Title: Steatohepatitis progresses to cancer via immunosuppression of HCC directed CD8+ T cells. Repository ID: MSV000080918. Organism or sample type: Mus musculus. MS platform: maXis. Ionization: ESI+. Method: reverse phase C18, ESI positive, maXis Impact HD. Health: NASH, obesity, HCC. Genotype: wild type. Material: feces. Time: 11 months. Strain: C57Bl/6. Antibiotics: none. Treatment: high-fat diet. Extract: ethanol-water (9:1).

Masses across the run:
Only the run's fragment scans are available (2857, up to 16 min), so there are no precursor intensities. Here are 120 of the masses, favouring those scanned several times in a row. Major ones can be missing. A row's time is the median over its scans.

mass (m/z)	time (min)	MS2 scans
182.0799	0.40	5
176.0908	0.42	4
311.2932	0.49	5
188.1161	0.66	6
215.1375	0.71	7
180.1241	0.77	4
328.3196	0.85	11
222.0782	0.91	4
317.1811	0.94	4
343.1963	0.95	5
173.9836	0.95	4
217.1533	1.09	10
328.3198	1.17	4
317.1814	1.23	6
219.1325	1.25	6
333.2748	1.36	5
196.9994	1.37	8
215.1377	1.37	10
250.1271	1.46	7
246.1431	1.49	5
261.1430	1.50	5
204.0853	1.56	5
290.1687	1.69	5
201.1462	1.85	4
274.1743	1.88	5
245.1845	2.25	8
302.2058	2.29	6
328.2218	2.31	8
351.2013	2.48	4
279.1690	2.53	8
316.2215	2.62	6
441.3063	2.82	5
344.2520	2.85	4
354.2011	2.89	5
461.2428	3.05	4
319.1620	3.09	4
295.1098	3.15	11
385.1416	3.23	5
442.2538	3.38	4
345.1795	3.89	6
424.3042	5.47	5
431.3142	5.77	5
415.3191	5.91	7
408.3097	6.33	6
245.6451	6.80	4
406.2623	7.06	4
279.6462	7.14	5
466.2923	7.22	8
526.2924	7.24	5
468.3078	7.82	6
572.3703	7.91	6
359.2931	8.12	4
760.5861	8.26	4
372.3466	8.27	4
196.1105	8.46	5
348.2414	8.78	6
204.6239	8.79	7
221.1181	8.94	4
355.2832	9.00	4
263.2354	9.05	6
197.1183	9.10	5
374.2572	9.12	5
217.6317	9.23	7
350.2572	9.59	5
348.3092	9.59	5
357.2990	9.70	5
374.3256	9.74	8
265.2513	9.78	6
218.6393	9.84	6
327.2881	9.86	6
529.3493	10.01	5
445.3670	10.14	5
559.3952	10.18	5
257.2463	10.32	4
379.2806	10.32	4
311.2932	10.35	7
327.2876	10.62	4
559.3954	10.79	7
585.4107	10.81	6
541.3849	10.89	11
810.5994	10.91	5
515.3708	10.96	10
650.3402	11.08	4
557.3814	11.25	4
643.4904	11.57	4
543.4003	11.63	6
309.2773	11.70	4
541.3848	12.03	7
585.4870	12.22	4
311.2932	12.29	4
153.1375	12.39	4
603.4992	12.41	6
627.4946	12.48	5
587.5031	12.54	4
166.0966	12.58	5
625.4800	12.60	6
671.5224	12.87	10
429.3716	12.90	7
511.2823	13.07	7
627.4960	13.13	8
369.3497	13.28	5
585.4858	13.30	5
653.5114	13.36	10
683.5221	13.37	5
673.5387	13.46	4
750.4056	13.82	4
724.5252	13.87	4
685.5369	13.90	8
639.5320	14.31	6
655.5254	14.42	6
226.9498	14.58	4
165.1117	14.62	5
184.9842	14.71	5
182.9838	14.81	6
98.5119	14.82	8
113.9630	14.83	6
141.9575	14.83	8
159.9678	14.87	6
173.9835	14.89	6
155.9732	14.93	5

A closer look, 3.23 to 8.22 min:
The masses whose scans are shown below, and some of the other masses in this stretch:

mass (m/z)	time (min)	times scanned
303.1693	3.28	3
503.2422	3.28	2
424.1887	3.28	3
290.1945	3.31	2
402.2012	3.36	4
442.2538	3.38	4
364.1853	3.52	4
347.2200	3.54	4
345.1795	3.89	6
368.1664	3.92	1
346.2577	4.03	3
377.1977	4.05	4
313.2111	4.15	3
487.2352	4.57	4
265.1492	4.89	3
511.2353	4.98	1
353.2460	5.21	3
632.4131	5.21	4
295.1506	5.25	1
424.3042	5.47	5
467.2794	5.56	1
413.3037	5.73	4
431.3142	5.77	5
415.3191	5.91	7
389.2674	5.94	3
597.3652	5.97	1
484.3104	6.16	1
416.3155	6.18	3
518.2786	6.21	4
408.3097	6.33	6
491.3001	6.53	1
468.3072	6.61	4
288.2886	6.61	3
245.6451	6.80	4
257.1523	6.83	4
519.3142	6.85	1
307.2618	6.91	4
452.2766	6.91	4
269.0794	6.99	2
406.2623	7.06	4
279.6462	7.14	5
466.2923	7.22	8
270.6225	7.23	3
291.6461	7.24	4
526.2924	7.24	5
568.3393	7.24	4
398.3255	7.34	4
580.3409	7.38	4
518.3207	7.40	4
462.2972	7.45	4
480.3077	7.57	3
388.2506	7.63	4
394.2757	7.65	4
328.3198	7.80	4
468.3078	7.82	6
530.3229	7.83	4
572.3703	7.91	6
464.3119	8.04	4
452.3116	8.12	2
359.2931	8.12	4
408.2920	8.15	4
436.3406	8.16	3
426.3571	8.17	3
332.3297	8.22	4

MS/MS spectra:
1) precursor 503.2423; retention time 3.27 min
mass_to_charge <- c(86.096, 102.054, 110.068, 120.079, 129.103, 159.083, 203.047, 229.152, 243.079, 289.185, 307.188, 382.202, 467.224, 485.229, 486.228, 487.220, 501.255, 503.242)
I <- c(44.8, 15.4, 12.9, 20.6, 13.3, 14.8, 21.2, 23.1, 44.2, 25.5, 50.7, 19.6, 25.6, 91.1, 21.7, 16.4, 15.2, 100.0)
Losses from the precursor: H2O to 485.229, 2 H2O to 467.224. By mass alone: 102.054 C4H8NO2+, 86.096 C5H12N+. Commonly read as 86.096 (leucine or isoleucine immonium), though other structures fit.

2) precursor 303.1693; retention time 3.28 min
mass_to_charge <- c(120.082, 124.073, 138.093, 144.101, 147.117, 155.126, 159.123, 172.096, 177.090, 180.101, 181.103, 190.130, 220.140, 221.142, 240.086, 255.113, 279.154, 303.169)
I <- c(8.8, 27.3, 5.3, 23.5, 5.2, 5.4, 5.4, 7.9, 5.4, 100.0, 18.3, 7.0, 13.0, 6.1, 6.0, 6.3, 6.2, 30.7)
Fragment formulas: 180.101 C10H14NO2+, 172.096 C8H14NO3+, 144.101 C7H14NO2+, 124.073 C7H10NO+. Ion formula probably C17H23N2O3+.

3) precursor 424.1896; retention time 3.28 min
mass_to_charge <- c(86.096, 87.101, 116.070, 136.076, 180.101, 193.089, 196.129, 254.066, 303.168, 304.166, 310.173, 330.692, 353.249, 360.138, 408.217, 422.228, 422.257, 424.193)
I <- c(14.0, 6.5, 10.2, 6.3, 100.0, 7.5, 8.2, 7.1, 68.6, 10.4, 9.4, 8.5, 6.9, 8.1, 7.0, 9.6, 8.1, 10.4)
By mass alone: 116.070 C5H10NO2+, 86.096 C5H12N+.

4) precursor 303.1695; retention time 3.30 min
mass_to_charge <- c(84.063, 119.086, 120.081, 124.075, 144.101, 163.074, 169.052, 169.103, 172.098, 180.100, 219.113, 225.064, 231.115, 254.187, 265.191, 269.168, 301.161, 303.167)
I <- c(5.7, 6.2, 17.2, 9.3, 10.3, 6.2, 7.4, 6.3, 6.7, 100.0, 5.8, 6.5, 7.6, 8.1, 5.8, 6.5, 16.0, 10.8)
Fragment formulas: 180.100 C10H14NO2+, 120.081 C8H10N+. Ion formula probably C17H23N2O3+.

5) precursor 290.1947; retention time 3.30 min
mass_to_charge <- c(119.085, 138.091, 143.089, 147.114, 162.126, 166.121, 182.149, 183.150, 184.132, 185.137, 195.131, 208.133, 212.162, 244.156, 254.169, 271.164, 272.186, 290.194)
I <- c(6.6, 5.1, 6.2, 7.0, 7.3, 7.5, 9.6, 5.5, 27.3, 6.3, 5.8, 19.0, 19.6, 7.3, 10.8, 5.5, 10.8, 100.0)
Losses from the precursor: H2O to 272.186. Composition C14H28NO5+; not identified further. A better scan would help confirm this.

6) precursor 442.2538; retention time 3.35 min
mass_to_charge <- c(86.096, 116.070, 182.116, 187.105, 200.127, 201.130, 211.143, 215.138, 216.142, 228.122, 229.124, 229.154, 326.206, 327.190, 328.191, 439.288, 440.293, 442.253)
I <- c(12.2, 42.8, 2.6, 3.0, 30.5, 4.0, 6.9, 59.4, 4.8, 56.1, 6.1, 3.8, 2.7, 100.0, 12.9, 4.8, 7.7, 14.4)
[M+H]+ of C21H35N3O7; a weak lead is COC(=O)CCC(=O)NC(CC(C)C)C(=O)NC(C(=O)N1CCCC1C(=O)O)C(C)C or something close to it. Likely class: Carboxylic acids and derivatives.
Ranked candidates for C21H35N3O7 [M+H]+: COC(=O)CCC(=O)NC(CC(C)C)C(=O)NC(C(=O)N1CCCC1C(=O)O)C(C)C, p=11% | CC(C)CC(NC(=O)CCCC(=O)O)C(=O)NC(C(=O)N1CCCC1C(=O)O)C(C)C (in silico), p=3% | something else, p=86%

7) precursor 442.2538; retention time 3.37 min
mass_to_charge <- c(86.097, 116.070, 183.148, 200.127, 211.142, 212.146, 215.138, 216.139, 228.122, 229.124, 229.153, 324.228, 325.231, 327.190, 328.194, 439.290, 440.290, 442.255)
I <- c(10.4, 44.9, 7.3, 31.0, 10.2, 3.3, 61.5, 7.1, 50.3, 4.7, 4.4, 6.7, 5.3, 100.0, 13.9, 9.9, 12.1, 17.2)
[M+H]+ of C21H35N3O7; a weak lead is COC(=O)CCC(=O)NC(CC(C)C)C(=O)NC(C(=O)N1CCCC1C(=O)O)C(C)C or something close to it. Likely class: Carboxylic acids and derivatives.
Ranked candidates for C21H35N3O7 [M+H]+: COC(=O)CCC(=O)NC(CC(C)C)C(=O)NC(C(=O)N1CCCC1C(=O)O)C(C)C, p=11% | CC(C)CC(NC(=O)CCCC(=O)O)C(=O)NC(C(=O)N1CCCC1C(=O)O)C(C)C (in silico), p=3% | something else, p=86%

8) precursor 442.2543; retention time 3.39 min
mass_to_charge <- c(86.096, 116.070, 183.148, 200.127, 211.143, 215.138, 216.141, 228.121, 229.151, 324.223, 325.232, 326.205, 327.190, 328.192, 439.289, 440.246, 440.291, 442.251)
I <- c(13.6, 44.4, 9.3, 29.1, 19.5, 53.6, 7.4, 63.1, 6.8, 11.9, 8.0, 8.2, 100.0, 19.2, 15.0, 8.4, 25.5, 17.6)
[M+H]+ of C21H35N3O7; a weak lead is COC(=O)CCC(=O)NC(CC(C)C)C(=O)NC(C(=O)N1CCCC1C(=O)O)C(C)C or something close to it. Likely class: Carboxylic acids and derivatives.
Ranked candidates for C21H35N3O7 [M+H]+: COC(=O)CCC(=O)NC(CC(C)C)C(=O)NC(C(=O)N1CCCC1C(=O)O)C(C)C, p=11% | CC(C)CC(NC(=O)CCCC(=O)O)C(=O)NC(C(=O)N1CCCC1C(=O)O)C(C)C (in silico), p=3% | something else, p=86%

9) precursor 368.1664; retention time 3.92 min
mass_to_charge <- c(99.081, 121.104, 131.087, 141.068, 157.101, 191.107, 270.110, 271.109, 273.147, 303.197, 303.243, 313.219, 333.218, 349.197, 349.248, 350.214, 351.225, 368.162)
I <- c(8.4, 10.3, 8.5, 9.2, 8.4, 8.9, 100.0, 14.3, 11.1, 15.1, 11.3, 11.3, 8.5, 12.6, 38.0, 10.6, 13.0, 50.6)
Ion formula probably C19H24N2NaO4+. The selected precursor is its M+1 isotope peak.

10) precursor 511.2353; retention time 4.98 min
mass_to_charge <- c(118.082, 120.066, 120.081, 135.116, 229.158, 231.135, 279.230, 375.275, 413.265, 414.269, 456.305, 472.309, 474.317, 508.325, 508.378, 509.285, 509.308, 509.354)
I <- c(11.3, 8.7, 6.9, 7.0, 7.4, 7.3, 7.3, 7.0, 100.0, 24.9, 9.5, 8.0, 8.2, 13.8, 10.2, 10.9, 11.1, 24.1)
Likely formula C24H40O8S ([M+Na]+, ion C24H40NaO8S+). A better scan would help confirm this.

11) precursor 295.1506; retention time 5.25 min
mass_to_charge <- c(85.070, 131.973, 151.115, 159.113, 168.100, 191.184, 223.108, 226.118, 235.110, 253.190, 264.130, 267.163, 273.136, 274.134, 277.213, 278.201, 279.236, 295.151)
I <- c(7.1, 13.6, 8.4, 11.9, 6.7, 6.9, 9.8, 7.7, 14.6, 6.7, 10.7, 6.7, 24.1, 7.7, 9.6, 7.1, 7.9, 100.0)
Composition C14H24NaO5+; not identified further. Another ion of the same compound would help confirm this.

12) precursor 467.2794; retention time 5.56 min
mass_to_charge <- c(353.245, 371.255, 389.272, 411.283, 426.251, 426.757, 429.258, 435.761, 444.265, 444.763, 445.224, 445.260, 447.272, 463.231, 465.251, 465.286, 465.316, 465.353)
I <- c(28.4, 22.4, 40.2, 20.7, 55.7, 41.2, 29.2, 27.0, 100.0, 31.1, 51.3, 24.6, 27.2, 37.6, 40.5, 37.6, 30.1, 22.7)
Losses from the precursor: HF to 447.272.

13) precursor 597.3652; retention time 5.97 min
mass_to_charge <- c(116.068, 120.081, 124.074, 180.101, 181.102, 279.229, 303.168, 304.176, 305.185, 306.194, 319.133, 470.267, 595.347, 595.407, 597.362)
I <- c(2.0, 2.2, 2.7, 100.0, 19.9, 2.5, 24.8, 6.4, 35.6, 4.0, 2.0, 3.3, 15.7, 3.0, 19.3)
Assigned product ions: 306.194 C20H24N3+, 305.185 C17H25N2O3+, 180.101 C10H14NO2+. [M+H]+ of C33H48N4O6; best candidate, uncertain: Stercobilinogen, CCC1C(=O)NC(Cc2[nH]c(Cc3[nH]c(CC4NC(=O)C(C)C4CC)c(C)c3CCC(=O)O)c(CCC(=O)O)c2C)C1C. Likely class: Tetrapyrroles and derivatives.
Ranked candidates for C33H48N4O6 [M+H]+: Stercobilinogen, CCC1C(=O)NC(Cc2[nH]c(Cc3[nH]c(CC4NC(=O)C(C)C4CC)c(C)c3CCC(=O)O)c(CCC(=O)O)c2C)C1C, p=54% | something else, p=46%

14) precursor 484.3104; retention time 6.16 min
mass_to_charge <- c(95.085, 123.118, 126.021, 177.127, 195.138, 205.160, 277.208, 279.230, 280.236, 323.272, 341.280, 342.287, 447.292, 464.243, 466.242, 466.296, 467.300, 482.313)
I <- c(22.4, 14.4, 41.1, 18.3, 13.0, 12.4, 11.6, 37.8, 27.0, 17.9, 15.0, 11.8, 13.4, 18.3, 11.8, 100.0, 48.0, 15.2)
Losses from the precursor: H2O to 466.296. Peaks explained: 466.296 C26H44NO4S+, 323.272 C24H35+, 279.230 C18H31O2+, 177.127 C12H17O+, 126.021 C2H8NO3S+, 95.085 C7H11+. Likely Taurolithocholic acid, CC(CCC(=O)NCCS(=O)(=O)O)C1CCC2C3CCC4CC(O)CCC4(C)C3CCC12C or a close isomer (C26H45NO5S, [M+H]+). Likely class: Steroids and steroid derivatives.
Ranked candidates for C26H45NO5S [M+H]+: Taurolithocholic acid, CC(CCC(=O)NCCS(=O)(=O)O)C1CCC2C3CCC4CC(O)CCC4(C)C3CCC12C, p=26% | CC(CCC(=O)NCCS(=O)(=O)O)C1CCC2C3C(O)CC4CCCCC4(C)C3CCC12C, p=3% | CCOS(=O)(=O)NC(=O)CCC(C)C1CCC2C3CCC4CC(O)CCC4(C)C3CCC12C, p=3% | CC(CCC(=O)NCCS(=O)(=O)O)C1CCC2C3CCC4CC(O)CCC4(C)C3CC(C)C12, p=3% | something else, p=65%

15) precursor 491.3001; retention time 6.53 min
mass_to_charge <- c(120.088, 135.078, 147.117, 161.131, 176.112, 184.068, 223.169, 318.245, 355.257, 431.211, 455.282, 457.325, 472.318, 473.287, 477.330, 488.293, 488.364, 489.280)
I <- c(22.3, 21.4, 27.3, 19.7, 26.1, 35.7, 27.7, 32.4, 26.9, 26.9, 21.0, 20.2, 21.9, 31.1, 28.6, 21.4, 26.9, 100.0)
Losses from the precursor: H2O to 473.287, 2 H2O to 455.282. By mass alone: 147.117 C11H15+.

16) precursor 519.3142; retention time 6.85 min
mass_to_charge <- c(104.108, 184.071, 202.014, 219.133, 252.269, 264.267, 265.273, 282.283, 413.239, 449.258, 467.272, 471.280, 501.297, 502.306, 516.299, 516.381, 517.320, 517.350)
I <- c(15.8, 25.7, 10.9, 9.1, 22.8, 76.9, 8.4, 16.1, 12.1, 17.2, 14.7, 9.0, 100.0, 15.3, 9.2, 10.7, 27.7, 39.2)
By mass alone: 104.108 C5H14NO+. Commonly read as 104.108 (choline), though other structures fit.

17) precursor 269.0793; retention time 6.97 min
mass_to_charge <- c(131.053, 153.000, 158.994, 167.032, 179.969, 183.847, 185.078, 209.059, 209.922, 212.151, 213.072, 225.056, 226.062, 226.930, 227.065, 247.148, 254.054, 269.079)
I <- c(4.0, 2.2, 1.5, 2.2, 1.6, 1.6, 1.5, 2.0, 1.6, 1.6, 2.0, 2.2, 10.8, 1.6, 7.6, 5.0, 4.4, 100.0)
Losses from the precursor: C2H4O2 to 209.059. Composition C16H13O4+; not identified further.

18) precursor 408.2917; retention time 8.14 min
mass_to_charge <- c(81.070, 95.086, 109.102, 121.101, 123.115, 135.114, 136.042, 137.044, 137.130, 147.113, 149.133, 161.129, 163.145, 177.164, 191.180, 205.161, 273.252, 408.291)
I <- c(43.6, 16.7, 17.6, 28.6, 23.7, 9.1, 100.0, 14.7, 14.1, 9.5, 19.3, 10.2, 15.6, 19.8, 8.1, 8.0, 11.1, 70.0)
Likely formula C24H41NO2S ([M+H]+, ion C24H42NO2S+). Likely class: Prenol lipids. A better scan would help confirm this.
Ranked candidates for C24H41NO2S [M+H]+: COC(=O)C(N)CSCC=C(C)CCC=C(C)CCC=C(C)CCC=C(C)C, p=26% | COC(=O)C(CS)NCC=C(C)CCC=C(C)CCC=C(C)CCC=C(C)C, p=4% | COC(=O)C(N)CSC(C=C(C)CCC=C(C)C)CC=C(C)CCC=C(C)C, p=3% | something else, p=67%

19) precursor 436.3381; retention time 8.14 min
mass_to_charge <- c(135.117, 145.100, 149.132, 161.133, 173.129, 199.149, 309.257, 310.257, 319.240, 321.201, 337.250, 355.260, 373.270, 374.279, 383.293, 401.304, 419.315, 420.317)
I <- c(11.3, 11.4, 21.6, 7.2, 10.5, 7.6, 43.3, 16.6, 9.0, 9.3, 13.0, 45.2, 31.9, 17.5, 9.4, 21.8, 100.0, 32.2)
Likely formula C26H42O4 ([M+NH4]+, ion C26H46NO4+). Likely class: Steroids and steroid derivatives.
Ranked candidates for C26H42O4 [M+NH4]+: CCOC(=O)CCC(C)C1CCC2C3CCC4CC(O)CCC4(C)C3CC(=O)C12C (in silico), p=10% | something else, p=90%

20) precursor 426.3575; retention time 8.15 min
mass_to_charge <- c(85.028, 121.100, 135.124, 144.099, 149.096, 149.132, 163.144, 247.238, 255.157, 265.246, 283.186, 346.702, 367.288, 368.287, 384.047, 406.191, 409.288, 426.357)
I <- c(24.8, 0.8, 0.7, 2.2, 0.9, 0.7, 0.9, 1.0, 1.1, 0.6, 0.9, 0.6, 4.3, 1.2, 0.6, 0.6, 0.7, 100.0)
Composition C25H48NO4+; not identified further. A better scan would help confirm this.

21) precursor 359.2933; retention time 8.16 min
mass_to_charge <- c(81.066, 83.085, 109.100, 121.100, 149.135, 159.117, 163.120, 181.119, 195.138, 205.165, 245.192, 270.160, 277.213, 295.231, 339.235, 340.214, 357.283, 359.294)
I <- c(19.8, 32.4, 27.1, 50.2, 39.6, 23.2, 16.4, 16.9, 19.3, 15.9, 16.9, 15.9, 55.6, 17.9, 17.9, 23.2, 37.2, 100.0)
Composition C24H39O2+; not identified further. A better scan would help confirm this. Much of the strong signal is not assigned to this ion.

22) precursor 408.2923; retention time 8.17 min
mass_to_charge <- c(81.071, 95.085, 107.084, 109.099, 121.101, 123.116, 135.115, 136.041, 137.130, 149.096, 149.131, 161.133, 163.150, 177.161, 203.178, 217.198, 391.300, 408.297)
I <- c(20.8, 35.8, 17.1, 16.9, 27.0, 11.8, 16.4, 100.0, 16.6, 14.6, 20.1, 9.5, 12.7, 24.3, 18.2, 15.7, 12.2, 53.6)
By mass alone: 121.101 C9H13+, 95.085 C7H11+, 81.071 C6H9+. Ranked ion formulas (unconfirmed): C24H42NO2S+ 0.71. If right, neutral C24H41NO2S, [M+H]+.

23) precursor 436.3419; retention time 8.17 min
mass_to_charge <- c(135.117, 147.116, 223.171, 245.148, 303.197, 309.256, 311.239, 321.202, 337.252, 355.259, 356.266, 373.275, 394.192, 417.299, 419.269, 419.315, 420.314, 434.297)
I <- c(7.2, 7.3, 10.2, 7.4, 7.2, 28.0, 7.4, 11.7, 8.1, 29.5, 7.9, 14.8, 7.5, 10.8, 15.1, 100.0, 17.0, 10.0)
Losses from the precursor: NH3 to 419.315. Ion formula probably C26H46NO4+.

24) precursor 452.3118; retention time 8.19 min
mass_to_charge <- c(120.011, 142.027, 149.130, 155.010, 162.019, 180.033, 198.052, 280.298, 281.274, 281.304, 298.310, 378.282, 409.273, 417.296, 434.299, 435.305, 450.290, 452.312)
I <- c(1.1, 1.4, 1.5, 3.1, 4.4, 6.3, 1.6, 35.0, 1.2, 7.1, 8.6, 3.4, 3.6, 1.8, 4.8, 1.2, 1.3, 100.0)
Losses from the precursor: H2O to 434.299. Likely formula C22H46NO6P ([M+H]+, ion C22H47NO6P+).

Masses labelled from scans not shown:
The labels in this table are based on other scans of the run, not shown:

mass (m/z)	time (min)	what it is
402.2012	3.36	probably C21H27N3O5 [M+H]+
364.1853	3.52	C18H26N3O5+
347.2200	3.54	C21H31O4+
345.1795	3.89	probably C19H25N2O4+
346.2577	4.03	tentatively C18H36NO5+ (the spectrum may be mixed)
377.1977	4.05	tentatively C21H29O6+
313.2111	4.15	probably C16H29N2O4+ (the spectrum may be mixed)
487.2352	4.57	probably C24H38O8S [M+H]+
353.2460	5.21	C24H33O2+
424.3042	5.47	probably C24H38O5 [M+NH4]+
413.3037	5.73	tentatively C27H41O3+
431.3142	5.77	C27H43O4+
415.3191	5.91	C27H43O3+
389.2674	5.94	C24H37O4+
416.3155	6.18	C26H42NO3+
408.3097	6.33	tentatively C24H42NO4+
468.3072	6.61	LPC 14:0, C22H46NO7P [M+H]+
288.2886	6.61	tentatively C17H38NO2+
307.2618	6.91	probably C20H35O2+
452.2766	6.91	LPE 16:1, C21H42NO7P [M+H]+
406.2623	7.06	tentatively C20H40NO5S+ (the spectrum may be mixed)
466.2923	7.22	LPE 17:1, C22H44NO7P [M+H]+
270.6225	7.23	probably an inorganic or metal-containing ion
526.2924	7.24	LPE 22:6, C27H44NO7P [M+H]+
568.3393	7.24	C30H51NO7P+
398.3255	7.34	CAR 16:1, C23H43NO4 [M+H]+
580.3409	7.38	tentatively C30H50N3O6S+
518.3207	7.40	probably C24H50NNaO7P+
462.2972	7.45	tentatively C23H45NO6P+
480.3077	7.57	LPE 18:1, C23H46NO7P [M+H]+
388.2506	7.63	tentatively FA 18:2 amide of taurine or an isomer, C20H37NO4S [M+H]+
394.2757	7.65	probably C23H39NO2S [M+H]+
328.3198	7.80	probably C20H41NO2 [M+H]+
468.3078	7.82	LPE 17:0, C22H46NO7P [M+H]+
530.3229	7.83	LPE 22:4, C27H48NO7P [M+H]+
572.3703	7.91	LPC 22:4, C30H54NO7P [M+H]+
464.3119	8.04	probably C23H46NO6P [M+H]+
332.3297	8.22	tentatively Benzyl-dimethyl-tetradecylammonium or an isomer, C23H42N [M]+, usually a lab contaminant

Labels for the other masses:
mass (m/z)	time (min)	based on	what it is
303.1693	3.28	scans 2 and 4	tentatively C17H23N2O3+
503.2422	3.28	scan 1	unassigned
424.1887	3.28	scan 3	unassigned
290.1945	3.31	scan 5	probably C14H28NO5+
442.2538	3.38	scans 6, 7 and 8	tentatively COC(=O)CCC(=O)NC(CC(C)C)C(=O)NC(C(=O)N1CCCC1C(=O)O)C(C)C or an isomer, C21H35N3O7 [M+H]+
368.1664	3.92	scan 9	perhaps an isotope peak of C19H24N2NaO4+
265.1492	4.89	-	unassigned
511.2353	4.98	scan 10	probably C24H40O8S [M+Na]+
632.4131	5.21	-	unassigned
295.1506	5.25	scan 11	probably C14H24NaO5+
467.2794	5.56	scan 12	unassigned
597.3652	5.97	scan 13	tentatively Stercobilinogen, C33H48N4O6 [M+H]+
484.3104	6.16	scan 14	likely Taurolithocholic acid or an isomer, C26H45NO5S [M+H]+
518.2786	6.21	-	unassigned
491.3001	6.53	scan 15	unassigned
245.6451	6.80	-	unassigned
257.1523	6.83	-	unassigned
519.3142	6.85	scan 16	unassigned
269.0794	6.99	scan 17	probably C16H13O4+
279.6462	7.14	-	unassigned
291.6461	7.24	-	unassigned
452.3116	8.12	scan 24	probably C22H46NO6P [M+H]+
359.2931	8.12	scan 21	probably C24H39O2+ (the spectrum may be mixed)
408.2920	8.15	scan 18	probably C24H41NO2S [M+H]+
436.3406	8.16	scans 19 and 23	probably C26H42O4 [M+NH4]+
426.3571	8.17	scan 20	probably C25H48NO4+